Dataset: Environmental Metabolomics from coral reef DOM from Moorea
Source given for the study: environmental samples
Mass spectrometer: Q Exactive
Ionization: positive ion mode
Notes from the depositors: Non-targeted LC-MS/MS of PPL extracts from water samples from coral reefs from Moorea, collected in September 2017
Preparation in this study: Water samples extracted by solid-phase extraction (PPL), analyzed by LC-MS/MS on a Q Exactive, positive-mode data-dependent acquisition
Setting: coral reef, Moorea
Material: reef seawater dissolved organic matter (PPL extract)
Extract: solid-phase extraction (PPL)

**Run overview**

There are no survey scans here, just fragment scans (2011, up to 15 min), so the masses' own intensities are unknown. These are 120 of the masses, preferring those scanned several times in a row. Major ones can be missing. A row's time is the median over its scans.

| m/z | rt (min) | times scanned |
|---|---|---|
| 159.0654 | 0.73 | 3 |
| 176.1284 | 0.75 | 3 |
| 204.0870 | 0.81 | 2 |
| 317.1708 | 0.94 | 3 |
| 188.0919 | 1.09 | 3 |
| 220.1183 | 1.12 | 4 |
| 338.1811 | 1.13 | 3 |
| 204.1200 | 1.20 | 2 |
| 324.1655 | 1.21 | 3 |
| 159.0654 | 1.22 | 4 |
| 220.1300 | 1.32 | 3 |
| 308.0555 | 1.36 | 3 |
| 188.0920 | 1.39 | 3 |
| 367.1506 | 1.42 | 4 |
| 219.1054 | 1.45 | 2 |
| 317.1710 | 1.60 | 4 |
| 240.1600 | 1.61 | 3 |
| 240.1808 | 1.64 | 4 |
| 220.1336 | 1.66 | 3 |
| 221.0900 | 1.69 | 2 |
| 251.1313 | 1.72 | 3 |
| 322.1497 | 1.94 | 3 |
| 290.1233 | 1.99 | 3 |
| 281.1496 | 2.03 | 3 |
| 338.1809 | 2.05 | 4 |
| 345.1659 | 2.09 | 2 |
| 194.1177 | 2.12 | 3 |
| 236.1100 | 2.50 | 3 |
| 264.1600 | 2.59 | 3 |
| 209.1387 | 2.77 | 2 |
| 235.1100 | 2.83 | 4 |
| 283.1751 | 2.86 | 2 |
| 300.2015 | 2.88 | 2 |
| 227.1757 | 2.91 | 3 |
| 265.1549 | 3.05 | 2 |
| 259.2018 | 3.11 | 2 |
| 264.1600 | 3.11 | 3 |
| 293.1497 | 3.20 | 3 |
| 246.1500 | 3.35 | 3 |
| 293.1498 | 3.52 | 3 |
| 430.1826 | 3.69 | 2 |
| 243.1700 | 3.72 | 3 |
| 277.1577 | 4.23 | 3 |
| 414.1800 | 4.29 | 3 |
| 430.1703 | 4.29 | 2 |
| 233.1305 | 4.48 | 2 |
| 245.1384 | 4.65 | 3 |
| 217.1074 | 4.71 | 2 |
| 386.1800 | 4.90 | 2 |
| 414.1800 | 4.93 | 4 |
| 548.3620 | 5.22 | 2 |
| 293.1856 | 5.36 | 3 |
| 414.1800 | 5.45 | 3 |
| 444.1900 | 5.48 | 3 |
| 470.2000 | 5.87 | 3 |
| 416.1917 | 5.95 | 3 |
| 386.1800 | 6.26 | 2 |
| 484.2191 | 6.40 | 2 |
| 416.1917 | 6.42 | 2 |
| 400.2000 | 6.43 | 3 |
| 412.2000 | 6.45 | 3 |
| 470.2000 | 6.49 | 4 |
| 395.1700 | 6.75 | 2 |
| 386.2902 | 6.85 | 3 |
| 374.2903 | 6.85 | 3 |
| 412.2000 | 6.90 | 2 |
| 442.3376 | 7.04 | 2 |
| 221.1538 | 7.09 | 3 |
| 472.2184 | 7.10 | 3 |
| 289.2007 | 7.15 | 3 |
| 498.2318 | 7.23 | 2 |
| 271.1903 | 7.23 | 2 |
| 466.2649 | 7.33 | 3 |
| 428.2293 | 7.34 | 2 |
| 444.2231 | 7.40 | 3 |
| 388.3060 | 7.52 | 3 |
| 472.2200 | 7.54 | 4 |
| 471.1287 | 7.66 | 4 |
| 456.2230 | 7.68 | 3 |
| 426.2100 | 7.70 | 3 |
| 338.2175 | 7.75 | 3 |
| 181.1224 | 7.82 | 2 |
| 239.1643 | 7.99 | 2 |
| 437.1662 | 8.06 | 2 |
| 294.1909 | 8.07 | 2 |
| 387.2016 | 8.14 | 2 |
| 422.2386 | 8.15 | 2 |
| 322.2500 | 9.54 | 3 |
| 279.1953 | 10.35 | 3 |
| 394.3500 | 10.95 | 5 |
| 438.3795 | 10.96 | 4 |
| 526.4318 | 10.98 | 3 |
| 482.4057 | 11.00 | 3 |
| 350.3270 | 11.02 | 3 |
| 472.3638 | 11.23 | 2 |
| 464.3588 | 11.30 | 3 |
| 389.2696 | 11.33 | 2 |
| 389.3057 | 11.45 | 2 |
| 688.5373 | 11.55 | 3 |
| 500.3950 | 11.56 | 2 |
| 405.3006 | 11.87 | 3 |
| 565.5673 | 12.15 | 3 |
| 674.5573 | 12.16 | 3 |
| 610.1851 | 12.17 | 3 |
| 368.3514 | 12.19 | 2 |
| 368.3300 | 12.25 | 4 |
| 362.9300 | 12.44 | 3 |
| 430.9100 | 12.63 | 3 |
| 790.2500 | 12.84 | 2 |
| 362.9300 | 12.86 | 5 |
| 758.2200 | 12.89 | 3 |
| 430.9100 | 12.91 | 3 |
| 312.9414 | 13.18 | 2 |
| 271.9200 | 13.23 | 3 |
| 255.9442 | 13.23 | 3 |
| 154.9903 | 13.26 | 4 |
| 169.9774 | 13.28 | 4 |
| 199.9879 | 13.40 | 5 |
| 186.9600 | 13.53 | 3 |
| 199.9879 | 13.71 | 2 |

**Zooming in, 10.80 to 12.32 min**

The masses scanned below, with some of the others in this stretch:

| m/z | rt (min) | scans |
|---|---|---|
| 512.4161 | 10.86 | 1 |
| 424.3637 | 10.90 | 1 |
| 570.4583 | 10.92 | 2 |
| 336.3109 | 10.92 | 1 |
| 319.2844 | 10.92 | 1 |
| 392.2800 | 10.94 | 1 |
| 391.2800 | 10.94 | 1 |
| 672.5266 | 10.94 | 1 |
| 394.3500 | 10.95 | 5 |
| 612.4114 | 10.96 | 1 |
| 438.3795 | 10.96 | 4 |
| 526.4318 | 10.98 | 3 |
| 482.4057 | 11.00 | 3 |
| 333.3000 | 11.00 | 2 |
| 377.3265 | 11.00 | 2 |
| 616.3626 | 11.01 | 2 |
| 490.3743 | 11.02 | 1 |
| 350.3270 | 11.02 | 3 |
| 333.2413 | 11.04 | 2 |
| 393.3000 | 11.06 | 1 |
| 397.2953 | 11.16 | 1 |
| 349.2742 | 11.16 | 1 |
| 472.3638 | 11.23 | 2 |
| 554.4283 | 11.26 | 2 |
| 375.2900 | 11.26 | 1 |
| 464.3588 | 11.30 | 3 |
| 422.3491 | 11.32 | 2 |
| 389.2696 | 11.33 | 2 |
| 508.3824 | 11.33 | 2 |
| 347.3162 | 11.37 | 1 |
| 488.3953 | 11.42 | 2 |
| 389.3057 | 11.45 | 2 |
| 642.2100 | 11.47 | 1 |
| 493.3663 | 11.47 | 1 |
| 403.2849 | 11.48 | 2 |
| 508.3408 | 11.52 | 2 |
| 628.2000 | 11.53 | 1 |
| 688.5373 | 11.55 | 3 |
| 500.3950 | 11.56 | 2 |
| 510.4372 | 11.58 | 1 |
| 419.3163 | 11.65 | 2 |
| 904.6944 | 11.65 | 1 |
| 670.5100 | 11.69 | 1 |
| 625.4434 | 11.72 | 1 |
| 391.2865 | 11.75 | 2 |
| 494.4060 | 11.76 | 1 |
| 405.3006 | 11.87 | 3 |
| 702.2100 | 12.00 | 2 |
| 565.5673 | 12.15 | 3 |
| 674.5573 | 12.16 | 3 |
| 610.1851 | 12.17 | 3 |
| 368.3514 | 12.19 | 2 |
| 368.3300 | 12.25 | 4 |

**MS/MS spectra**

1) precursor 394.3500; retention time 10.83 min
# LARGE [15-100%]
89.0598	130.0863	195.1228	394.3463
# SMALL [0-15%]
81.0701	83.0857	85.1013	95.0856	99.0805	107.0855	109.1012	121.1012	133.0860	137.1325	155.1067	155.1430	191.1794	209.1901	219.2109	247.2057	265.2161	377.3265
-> Low-mass fragments fit 155.1430 C10H19O+, 155.1067 C9H15O2+, 137.1325 C10H17+, 133.0860 C6H13O3+, 130.0863 C6H12NO2+, 121.1012 C9H13+, 109.1012 C8H13+, 107.0855 C8H11+, 99.0805 C6H11O+, 95.0856 C7H11+, 89.0598 C4H9O2+, 85.1013 C6H13+, 83.0857 C6H11+, 81.0701 C6H9+. Commonly read as 133.0860 (polyethylene glycol unit), 89.0598 (polyethylene glycol unit), though other structures fit.

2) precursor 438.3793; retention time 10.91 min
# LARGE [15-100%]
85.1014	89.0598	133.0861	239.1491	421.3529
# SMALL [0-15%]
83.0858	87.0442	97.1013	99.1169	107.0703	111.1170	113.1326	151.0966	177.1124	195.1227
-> C23H52NO6+; most likely C23H48O6 as [M+NH4]+. No structure assigned. Estimated probability 0.99.
Peak assignments:
- m/z 421.3529 C23H49O6+ (loss of NH3)
- m/z 239.1491 C10H23O6+
- m/z 195.1227 C8H19O5+
- m/z 151.0966 C6H15O4+
- m/z 85.1014 C6H13+

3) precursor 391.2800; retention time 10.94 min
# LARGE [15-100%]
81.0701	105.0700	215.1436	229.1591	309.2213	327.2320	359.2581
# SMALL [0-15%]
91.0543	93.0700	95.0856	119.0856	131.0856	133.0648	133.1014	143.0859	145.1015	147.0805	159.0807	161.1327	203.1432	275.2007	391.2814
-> Low-mass fragments fit 161.1327 C12H17+, 145.1015 C11H13+, 143.0859 C11H11+, 133.1014 C10H13+, 131.0856 C10H11+, 119.0856 C9H11+, 105.0700 C8H9+, 95.0856 C7H11+, 93.0700 C7H9+, 91.0543 C7H7+, 81.0701 C6H9+.

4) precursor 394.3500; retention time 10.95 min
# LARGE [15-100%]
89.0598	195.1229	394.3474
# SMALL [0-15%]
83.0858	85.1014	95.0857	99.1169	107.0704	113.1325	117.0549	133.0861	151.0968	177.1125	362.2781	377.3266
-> Low-mass fragments fit 151.0968 C6H15O4+, 133.0861 C6H13O3+, 107.0704 C4H11O3+, 89.0598 C4H9O2+, 85.1014 C6H13+. Commonly read as 133.0861 (polyethylene glycol unit), 89.0598 (polyethylene glycol unit), though other structures fit.

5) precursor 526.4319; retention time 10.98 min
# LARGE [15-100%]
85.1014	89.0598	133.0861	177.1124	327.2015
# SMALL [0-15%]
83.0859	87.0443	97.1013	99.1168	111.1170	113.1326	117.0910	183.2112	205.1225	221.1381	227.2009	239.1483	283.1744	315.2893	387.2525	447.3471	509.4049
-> C27H60NO8+; most likely C27H56O8 as [M+NH4]+. No structure assigned. Estimated probability 0.96. Class: Organooxygen compounds.
Peak assignments:
- m/z 509.4049 C27H57O8+ (loss of NH3)
- m/z 327.2015 C14H31O8+
- m/z 283.1744 C12H27O7+
- m/z 239.1483 C10H23O6+
- m/z 227.2009 C14H27O2+
- m/z 183.2112 C13H27+
- m/z 117.0910 C6H13O2+
- m/z 99.1168 C7H15+
- m/z 87.0443 C4H7O2+
- m/z 85.1014 C6H13+
Possible structures for C27H56O8 [M+NH4]+ (probability):
- CCCCCCCCCCCCCOCCOCCOCCOCCOCCOCCOCCO: 0.19
- CCCCCCCCCCCC(C)OCCOCCOCCOCCOCCOCCOCCO (in silico): 0.10
- none of these: 0.71

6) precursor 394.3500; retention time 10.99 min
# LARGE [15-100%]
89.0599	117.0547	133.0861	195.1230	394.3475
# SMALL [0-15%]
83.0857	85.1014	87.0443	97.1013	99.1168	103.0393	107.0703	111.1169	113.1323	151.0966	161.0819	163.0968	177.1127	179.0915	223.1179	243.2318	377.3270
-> Low-mass fragments fit 151.0966 C6H15O4+, 133.0861 C6H13O3+, 117.0547 C5H9O3+, 107.0703 C4H11O3+, 89.0599 C4H9O2+, 85.1014 C6H13+. Commonly read as 133.0861 (polyethylene glycol unit), 89.0599 (polyethylene glycol unit), though other structures fit.

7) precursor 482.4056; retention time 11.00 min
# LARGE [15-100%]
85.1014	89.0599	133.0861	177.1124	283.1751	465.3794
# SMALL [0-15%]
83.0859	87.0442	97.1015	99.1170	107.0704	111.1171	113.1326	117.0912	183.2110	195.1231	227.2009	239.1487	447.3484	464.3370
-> C25H56NO7+; most likely C25H52O7 as [M+NH4]+. No structure assigned. Estimated probability 0.99. Class: Organooxygen compounds.
Peak assignments:
- m/z 465.3794 C25H53O7+ (loss of NH3)
- m/z 283.1751 C12H27O7+
- m/z 183.2110 C13H27+
- m/z 85.1014 C6H13+

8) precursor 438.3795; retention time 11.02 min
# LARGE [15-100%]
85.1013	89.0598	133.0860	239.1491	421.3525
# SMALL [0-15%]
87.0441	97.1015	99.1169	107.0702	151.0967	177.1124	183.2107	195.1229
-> C23H52NO6+; most likely C23H48O6 as [M+NH4]+. No structure assigned. Estimated probability 0.99. Class: Organooxygen compounds.
Peak assignments:
- m/z 421.3525 C23H49O6+ (loss of NH3)
- m/z 239.1491 C10H23O6+
- m/z 195.1229 C8H19O5+
- m/z 151.0967 C6H15O4+
- m/z 85.1013 C6H13+

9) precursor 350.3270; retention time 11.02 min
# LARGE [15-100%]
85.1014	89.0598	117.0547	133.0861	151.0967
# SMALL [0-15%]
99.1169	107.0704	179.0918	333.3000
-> C19H44NO4+; most likely C19H40O4 as [M+NH4]+. No structure assigned. Estimated probability 0.99.
Peak assignments:
- m/z 333.3000 C19H41O4+ (loss of NH3)
- m/z 151.0967 C6H15O4+
- m/z 117.0547 C5H9O3+
- m/z 107.0704 C4H11O3+
- m/z 85.1014 C6H13+
Possible structures for C19H40O4 [M+NH4]+ (probability):
- 2-[2-(2-tridecoxyethoxy)ethoxy]ethanol, CCCCCCCCCCCCCOCCOCCOCCO: 0.48
- none of these: 0.52

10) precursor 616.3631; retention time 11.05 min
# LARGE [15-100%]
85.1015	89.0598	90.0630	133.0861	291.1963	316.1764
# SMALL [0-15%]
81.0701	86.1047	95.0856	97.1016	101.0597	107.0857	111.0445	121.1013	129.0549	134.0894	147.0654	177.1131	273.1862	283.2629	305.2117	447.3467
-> Low-mass fragments fit 147.0654 C6H11O4+, 133.0861 C6H13O3+, 129.0549 C6H9O3+, 121.1013 C9H13+, 111.0445 C6H7O2+, 107.0857 C8H11+, 101.0597 C5H9O2+, 97.1016 C7H13+, 95.0856 C7H11+, 89.0598 C4H9O2+, 85.1015 C6H13+, 81.0701 C6H9+. Commonly read as 133.0861 (polyethylene glycol unit), 89.0598 (polyethylene glycol unit), though other structures fit.

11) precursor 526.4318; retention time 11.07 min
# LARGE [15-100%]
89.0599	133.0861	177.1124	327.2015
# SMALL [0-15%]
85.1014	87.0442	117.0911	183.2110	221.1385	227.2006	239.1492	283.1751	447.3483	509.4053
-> C27H60NO8+; most likely C27H56O8 as [M+NH4]+. No structure assigned. Estimated probability 0.98. Class: Organooxygen compounds.
Peak assignments:
- m/z 509.4053 C27H57O8+ (loss of NH3)
- m/z 327.2015 C14H31O8+
- m/z 239.1492 C10H23O6+
- m/z 85.1014 C6H13+
Possible structures for C27H56O8 [M+NH4]+ (probability):
- CCCCCCCCCCCCCOCCOCCOCCOCCOCCOCCOCCO: 0.19
- CCCCCCCCCCCC(C)OCCOCCOCCOCCOCCOCCOCCO (in silico): 0.10
- none of these: 0.71

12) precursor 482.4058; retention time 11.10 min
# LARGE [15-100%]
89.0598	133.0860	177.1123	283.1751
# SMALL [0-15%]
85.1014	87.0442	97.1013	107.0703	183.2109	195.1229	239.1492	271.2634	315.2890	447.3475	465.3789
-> C25H56NO7+; most likely C25H52O7 as [M+NH4]+. No structure assigned. Estimated probability 0.87. Class: Organooxygen compounds.
Peak assignments:
- m/z 465.3789 C25H53O7+ (loss of NH3)
- m/z 283.1751 C12H27O7+
- m/z 85.1014 C6H13+
Possible structures for C25H52O7 [M+NH4]+ (probability):
- CCCCCCCCCCCCCOCCOCCOCCOCCOCCOCCO: 0.27
- CCCCCCCCCCCC(C)OCCOCCOCCOCCOCCOCCO (in silico): 0.08
- none of these: 0.65

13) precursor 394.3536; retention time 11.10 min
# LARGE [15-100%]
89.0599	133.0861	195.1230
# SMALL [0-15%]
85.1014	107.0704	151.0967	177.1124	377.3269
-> C21H48NO5+; most likely C21H44O5 as [M+NH4]+. No structure assigned. Estimated probability 0.97. Class: Organooxygen compounds.
Peak assignments:
- m/z 377.3269 C21H45O5+ (loss of NH3)
- m/z 195.1230 C8H19O5+
- m/z 151.0967 C6H15O4+
- m/z 107.0704 C4H11O3+
- m/z 85.1014 C6H13+
Possible structures for C21H44O5 [M+NH4]+ (probability):
- 2-[2-[2-(2-tridecoxyethoxy)ethoxy]ethoxy]ethanol, CCCCCCCCCCCCCOCCOCCOCCOCCO: 0.13
- 2-[2-[2-(2-tridecan-7-yloxyethoxy)ethoxy]ethoxy]ethanol, CCCCCCC(CCCCCC)OCCOCCOCCOCCO: 0.06
- CCCCCCCCCCCC(C)OCCOCCOCCOCCO (in silico): 0.04
- none of these: 0.77

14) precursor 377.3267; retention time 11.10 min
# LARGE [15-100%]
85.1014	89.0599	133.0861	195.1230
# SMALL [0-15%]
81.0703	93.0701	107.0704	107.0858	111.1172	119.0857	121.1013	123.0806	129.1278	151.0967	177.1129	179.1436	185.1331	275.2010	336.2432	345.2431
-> [M+H]+ of C21H44O5; a weak lead is 2-[2-[2-(2-tridecoxyethoxy)ethoxy]ethoxy]ethanol, CCCCCCCCCCCCCOCCOCCOCCOCCO or something close to it. Estimated probability 0.62. Class: Organooxygen compounds.
Peak assignments:
- m/z 195.1230 C8H19O5+
- m/z 151.0967 C6H15O4+
- m/z 121.1013 C9H13+
- m/z 107.0704 C4H11O3+
- m/z 85.1014 C6H13+

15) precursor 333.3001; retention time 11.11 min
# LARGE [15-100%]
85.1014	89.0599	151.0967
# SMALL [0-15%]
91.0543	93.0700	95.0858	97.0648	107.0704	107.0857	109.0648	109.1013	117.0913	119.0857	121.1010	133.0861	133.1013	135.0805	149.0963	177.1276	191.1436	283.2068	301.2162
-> Elutes with scan 9, and the two masses fit one molecule, C19H40O4, as [M+NH4]+ there and [M+H]+ here. [M+H]+ of C19H40O4; a weak lead is 2-[2-(2-tridecoxyethoxy)ethoxy]ethanol, CCCCCCCCCCCCCOCCOCCOCCO or something close to it. Estimated probability 0.59. Class: Organooxygen compounds.
Peak assignments:
- m/z 151.0967 C6H15O4+
- m/z 107.0704 C4H11O3+
- m/z 85.1014 C6H13+

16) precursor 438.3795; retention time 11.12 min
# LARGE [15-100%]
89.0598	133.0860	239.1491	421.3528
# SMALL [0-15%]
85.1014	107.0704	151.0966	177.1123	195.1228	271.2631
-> C23H52NO6+; most likely C23H48O6 as [M+NH4]+. No structure assigned. Estimated probability 0.99. Class: Organooxygen compounds.
Peak assignments:
- m/z 421.3528 C23H49O6+ (loss of NH3)
- m/z 239.1491 C10H23O6+
- m/z 195.1228 C8H19O5+
- m/z 151.0966 C6H15O4+
- m/z 85.1014 C6H13+

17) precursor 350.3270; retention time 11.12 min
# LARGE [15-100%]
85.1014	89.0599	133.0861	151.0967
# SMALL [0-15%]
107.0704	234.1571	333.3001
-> Elutes with scan 15, and the two masses fit one molecule, C19H40O4, as [M+H]+ there and [M+NH4]+ here. [M+NH4]+ of C19H40O4; a weak lead is 2-[2-(2-tridecoxyethoxy)ethoxy]ethanol, CCCCCCCCCCCCCOCCOCCOCCO or something close to it. Estimated probability 0.56. Class: Organooxygen compounds.
Peak assignments:
- m/z 333.3001 C19H41O4+ (loss of NH3)
- m/z 151.0967 C6H15O4+
- m/z 107.0704 C4H11O3+
- m/z 85.1014 C6H13+

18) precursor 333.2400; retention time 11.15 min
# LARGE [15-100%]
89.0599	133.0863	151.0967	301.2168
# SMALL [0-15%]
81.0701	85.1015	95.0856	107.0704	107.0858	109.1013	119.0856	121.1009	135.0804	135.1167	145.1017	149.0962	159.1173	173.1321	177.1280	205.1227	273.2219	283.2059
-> Tentative composition C21H33O3+. Estimated probability 0.80.
Peak assignments:
- m/z 301.2168 C20H29O2+ (loss of CH4O)
- m/z 283.2059 C20H27O+
- m/z 205.1227 C13H17O2+
- m/z 149.0962 C10H13O+
- m/z 85.1015 C6H13+
- m/z 81.0701 C6H9+

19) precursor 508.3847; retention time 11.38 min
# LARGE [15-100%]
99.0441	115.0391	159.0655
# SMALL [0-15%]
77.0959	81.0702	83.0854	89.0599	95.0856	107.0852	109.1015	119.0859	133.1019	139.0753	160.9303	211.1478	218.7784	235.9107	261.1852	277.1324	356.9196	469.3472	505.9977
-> C26H54NO8+; most likely C26H50O8 as [M+NH4]+. No structure assigned. Estimated probability 0.95.
Peak assignments:
- m/z 261.1852 C17H25O2+
- m/z 211.1478 C16H19+
- m/z 159.0655 C7H11O4+
- m/z 139.0753 C8H11O2+
- m/z 133.1019 C10H13+
- m/z 119.0859 C9H11+
- m/z 115.0391 C5H7O3+
- m/z 109.1015 C8H13+
- m/z 107.0852 C8H11+
- m/z 99.0441 C5H7O2+
- m/z 95.0856 C7H11+
- m/z 89.0599 C4H9O2+
- m/z 83.0854 C6H11+
- m/z 81.0702 C6H9+
Possible structures for C26H50O8 [M+NH4]+ (probability):
- CCCCCCCCCCCCCOCCOCCOCCOCCOC(=O)CCC(=O)OC (in silico): 0.19
- none of these: 0.81

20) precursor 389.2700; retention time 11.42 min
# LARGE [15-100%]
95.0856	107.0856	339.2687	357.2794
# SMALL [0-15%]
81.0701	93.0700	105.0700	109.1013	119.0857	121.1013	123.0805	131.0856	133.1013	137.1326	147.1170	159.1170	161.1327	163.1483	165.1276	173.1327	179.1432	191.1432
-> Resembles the [M+H-H2O]+ spectrum of ChenoDeoxyCholic acid (CC(CCC(=O)O)C1CCC2C3C(O)CC4CC(O)CCC4(C)C3CCC12C, m/z 375.2894); the precursor differs by +O -H2. That gives C24H37O4+. The link is tentative.
Peak assignments:
- m/z 173.1327 C13H17+
- m/z 163.1483 C12H19+
- m/z 161.1327 C12H17+
- m/z 159.1170 C12H15+
- m/z 147.1170 C11H15+
- m/z 133.1013 C10H13+
- m/z 131.0856 C10H11+
- m/z 123.0805 C8H11O+
- m/z 121.1013 C9H13+
- m/z 119.0857 C9H11+
- m/z 109.1013 C8H13+
- m/z 107.0856 C8H11+
- m/z 105.0700 C8H9+
- m/z 95.0856 C7H11+
- m/z 93.0700 C7H9+
- m/z 81.0701 C6H9+

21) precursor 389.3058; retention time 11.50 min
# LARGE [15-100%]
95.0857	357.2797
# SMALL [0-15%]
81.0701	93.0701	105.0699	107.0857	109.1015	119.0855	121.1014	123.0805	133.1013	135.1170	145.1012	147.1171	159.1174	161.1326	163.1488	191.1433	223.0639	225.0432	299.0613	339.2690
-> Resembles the [M+H-H2O]+ spectrum of Deoxycholic acid (CC(CCC(=O)O)C1CCC2C3CCC4CC(O)CCC4(C)C3CC(O)C12C, m/z 375.2894); the precursor differs by +CH2. That gives C25H41O3+. The link is tentative.
Peak assignments:
- m/z 357.2797 C24H37O2+ (loss of CH4O)
- m/z 339.2690 C24H35O+
- m/z 163.1488 C12H19+
- m/z 161.1326 C12H17+
- m/z 159.1174 C12H15+
- m/z 147.1171 C11H15+
- m/z 145.1012 C11H13+
- m/z 135.1170 C10H15+
- m/z 133.1013 C10H13+
- m/z 121.1014 C9H13+
- m/z 119.0855 C9H11+
- m/z 109.1015 C8H13+
- m/z 107.0857 C8H11+
- m/z 105.0699 C8H9+
- m/z 95.0857 C7H11+
- m/z 93.0701 C7H9+
- m/z 81.0701 C6H9+

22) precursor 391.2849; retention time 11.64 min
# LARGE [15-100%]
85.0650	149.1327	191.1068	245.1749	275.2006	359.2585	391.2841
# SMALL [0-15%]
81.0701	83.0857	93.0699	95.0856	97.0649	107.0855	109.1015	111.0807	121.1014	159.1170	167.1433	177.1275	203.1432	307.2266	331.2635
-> Tentative composition C24H39O4+. Estimated probability 0.88.
Peak assignments:
- m/z 391.2841 C24H39O4+ precursor
- m/z 359.2585 C23H35O3+ (loss of CH4O)
- m/z 331.2635 C22H35O2+ (loss of C2H4O2)
- m/z 275.2006 C18H27O2+
- m/z 245.1749 C13H25O4+
- m/z 203.1432 C14H19O+
- m/z 191.1068 C12H15O2+
- m/z 177.1275 C12H17O+
- m/z 167.1433 C11H19O+
- m/z 159.1170 C12H15+
- m/z 149.1327 C11H17+
- m/z 107.0855 C8H11+
- m/z 97.0649 C6H9O+
- m/z 95.0856 C7H11+
- m/z 93.0699 C7H9+
- m/z 85.0650 C5H9O+
- m/z 83.0857 C6H11+
- m/z 81.0701 C6H9+

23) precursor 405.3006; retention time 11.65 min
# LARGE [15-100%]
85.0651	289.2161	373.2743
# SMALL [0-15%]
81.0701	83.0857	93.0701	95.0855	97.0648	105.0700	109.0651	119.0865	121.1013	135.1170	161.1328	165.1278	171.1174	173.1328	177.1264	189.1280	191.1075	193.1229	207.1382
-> Composition C25H41O4+; not identified further. Estimated probability 0.97.
Peak assignments:
- m/z 373.2743 C24H37O3+ (loss of CH4O)
- m/z 289.2161 C19H29O2+
- m/z 207.1382 C13H19O2+
- m/z 193.1229 C12H17O2+
- m/z 189.1280 C13H17O+
- m/z 171.1174 C13H15+
- m/z 135.1170 C10H15+
- m/z 109.0651 C7H9O+
- m/z 95.0855 C7H11+
- m/z 85.0651 C5H9O+
- m/z 81.0701 C6H9+

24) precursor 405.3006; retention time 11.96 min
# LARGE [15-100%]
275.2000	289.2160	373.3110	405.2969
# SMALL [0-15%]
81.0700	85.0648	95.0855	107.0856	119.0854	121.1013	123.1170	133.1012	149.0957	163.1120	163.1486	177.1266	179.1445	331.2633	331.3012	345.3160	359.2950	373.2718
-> Composition C25H41O4+; not identified further. Estimated probability 0.94.
Peak assignments:
- m/z 405.2969 C25H41O4+ precursor
- m/z 359.2950 C24H39O2+ (loss of CH2O2)
- m/z 331.2633 C22H35O2+ (loss of C3H6O2)
- m/z 289.2160 C19H29O2+
- m/z 275.2000 C18H27O2+
- m/z 163.1486 C12H19+
- m/z 163.1120 C11H15O+
- m/z 133.1012 C10H13+
- m/z 119.0854 C9H11+
- m/z 107.0856 C8H11+
- m/z 95.0855 C7H11+
- m/z 85.0648 C5H9O+
- m/z 81.0700 C6H9+

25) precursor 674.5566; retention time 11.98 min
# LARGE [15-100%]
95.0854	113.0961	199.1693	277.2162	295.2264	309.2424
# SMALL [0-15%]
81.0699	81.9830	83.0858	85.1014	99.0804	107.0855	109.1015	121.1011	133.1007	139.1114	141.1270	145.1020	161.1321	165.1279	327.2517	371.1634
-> C38H76NO8+; most likely C38H72O8 as [M+NH4]+. No structure assigned. Estimated probability 0.94.
Peak assignments:
- m/z 309.2424 C19H33O3+
- m/z 295.2264 C18H31O3+
- m/z 277.2162 C18H29O2+
- m/z 199.1693 C12H23O2+
- m/z 165.1279 C11H17O+
- m/z 161.1321 C12H17+
- m/z 145.1020 C11H13+
- m/z 141.1270 C9H17O+
- m/z 139.1114 C9H15O+
- m/z 133.1007 C10H13+
- m/z 121.1011 C9H13+
- m/z 113.0961 C7H13O+
- m/z 109.1015 C8H13+
- m/z 107.0855 C8H11+
- m/z 99.0804 C6H11O+
- m/z 95.0854 C7H11+
- m/z 85.1014 C6H13+
- m/z 83.0858 C6H11+
- m/z 81.0699 C6H9+

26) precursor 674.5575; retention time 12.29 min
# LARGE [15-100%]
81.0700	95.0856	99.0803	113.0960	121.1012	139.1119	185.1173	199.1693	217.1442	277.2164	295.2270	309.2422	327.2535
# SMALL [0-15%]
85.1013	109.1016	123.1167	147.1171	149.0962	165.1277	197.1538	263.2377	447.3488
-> Composition C38H76NO8+; not identified further. Estimated probability 0.97.
Peak assignments:
- m/z 327.2535 C19H35O4+
- m/z 309.2422 C19H33O3+
- m/z 295.2270 C18H31O3+
- m/z 277.2164 C18H29O2+
- m/z 263.2377 C18H31O+
- m/z 217.1442 C11H21O4+
- m/z 199.1693 C12H23O2+
- m/z 197.1538 C12H21O2+
- m/z 185.1173 C10H17O3+
- m/z 165.1277 C11H17O+
- m/z 149.0962 C10H13O+
- m/z 147.1171 C11H15+
- m/z 139.1119 C9H15O+
- m/z 123.1167 C9H15+
- m/z 121.1012 C9H13+
- m/z 113.0960 C7H13O+
- m/z 109.1016 C8H13+
- m/z 99.0803 C6H11O+
- m/z 95.0856 C7H11+
- m/z 85.1013 C6H13+
- m/z 81.0700 C6H9+

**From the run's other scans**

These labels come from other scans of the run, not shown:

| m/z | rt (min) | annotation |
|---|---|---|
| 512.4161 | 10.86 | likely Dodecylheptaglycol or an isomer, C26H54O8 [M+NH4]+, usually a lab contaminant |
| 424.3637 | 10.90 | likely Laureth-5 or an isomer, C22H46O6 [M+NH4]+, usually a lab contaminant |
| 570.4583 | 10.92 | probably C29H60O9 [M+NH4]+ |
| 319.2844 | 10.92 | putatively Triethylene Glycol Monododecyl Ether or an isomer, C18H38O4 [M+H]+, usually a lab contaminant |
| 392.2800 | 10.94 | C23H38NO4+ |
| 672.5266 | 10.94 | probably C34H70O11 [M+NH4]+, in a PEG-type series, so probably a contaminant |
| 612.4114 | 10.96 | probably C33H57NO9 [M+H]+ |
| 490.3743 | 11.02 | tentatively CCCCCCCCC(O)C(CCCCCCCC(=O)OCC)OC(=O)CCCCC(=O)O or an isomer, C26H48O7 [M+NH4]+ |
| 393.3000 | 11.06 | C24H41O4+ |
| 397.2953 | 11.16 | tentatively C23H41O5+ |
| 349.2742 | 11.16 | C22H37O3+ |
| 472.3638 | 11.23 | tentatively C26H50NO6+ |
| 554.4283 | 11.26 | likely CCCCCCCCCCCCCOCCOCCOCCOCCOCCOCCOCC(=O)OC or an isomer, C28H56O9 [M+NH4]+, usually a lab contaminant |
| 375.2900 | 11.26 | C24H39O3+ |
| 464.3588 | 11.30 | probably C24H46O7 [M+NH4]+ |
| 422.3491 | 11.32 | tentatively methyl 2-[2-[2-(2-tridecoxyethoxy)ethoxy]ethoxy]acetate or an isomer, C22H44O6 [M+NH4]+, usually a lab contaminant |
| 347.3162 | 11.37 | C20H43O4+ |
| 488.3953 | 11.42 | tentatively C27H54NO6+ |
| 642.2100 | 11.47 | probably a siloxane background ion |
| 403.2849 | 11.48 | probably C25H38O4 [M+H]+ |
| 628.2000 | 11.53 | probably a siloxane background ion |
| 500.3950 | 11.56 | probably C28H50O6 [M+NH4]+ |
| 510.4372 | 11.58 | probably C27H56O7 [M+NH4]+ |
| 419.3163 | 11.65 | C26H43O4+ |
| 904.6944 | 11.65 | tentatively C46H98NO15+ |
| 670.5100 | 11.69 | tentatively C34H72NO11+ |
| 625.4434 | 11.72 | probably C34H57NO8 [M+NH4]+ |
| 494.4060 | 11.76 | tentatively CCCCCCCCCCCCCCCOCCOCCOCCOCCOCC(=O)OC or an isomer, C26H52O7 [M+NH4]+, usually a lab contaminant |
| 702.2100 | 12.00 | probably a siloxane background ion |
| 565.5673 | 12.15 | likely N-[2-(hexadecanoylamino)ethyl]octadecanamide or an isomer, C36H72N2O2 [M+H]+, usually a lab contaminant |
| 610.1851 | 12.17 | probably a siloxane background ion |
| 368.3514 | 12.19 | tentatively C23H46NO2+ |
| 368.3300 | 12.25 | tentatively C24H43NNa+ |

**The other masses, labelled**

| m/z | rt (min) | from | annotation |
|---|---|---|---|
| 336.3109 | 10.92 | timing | probably [M+NH4]+ of the molecule that gives 319.2844 (putatively Triethylene Glycol Monododecyl Ether or an isomer), usually a lab contaminant |
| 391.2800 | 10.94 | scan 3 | unknown |
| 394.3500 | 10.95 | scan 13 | probably C21H44O5 [M+NH4]+ |
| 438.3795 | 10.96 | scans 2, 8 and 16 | probably C23H48O6 [M+NH4]+ |
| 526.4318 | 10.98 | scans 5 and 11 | probably C27H56O8 [M+NH4]+ |
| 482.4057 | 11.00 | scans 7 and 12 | probably C25H52O7 [M+NH4]+ |
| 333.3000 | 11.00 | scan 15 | tentatively 2-[2-(2-tridecoxyethoxy)ethoxy]ethanol or an isomer, C19H40O4 [M+H]+, usually a lab contaminant |
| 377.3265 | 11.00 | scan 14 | tentatively 2-[2-[2-(2-tridecoxyethoxy)ethoxy]ethoxy]ethanol or an isomer, C21H44O5 [M+H]+, usually a lab contaminant |
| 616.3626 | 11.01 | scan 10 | unknown |
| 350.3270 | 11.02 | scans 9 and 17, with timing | probably [M+NH4]+ of the molecule that gives 333.3000 (tentatively 2-[2-(2-tridecoxyethoxy)ethoxy]ethanol or an isomer), usually a lab contaminant |
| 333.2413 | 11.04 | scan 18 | tentatively C21H33O3+ |
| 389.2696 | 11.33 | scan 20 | C24H37O4+ |
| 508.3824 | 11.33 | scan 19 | probably C26H50O8 [M+NH4]+ |
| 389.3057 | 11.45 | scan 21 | C25H41O3+ |
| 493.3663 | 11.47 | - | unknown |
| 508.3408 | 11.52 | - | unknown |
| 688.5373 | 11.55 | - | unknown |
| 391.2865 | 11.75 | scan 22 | tentatively C24H39O4+ |
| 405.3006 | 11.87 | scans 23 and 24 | C25H41O4+ |
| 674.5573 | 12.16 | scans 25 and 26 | probably C38H72O8 [M+NH4]+ |

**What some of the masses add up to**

- At 10.92 min, 2 masses probably come from one molecule, putatively Triethylene Glycol Monododecyl Ether or an isomer (C18H38O4), usually a lab contaminant: 319.2844 [M+H]+ and 336.3109 [M+NH4]+.
- At 11.00 min, 2 masses probably come from one molecule, tentatively 2-[2-(2-tridecoxyethoxy)ethoxy]ethanol or an isomer (C19H40O4), usually a lab contaminant: 333.3000 [M+H]+ and 350.3270 [M+NH4]+.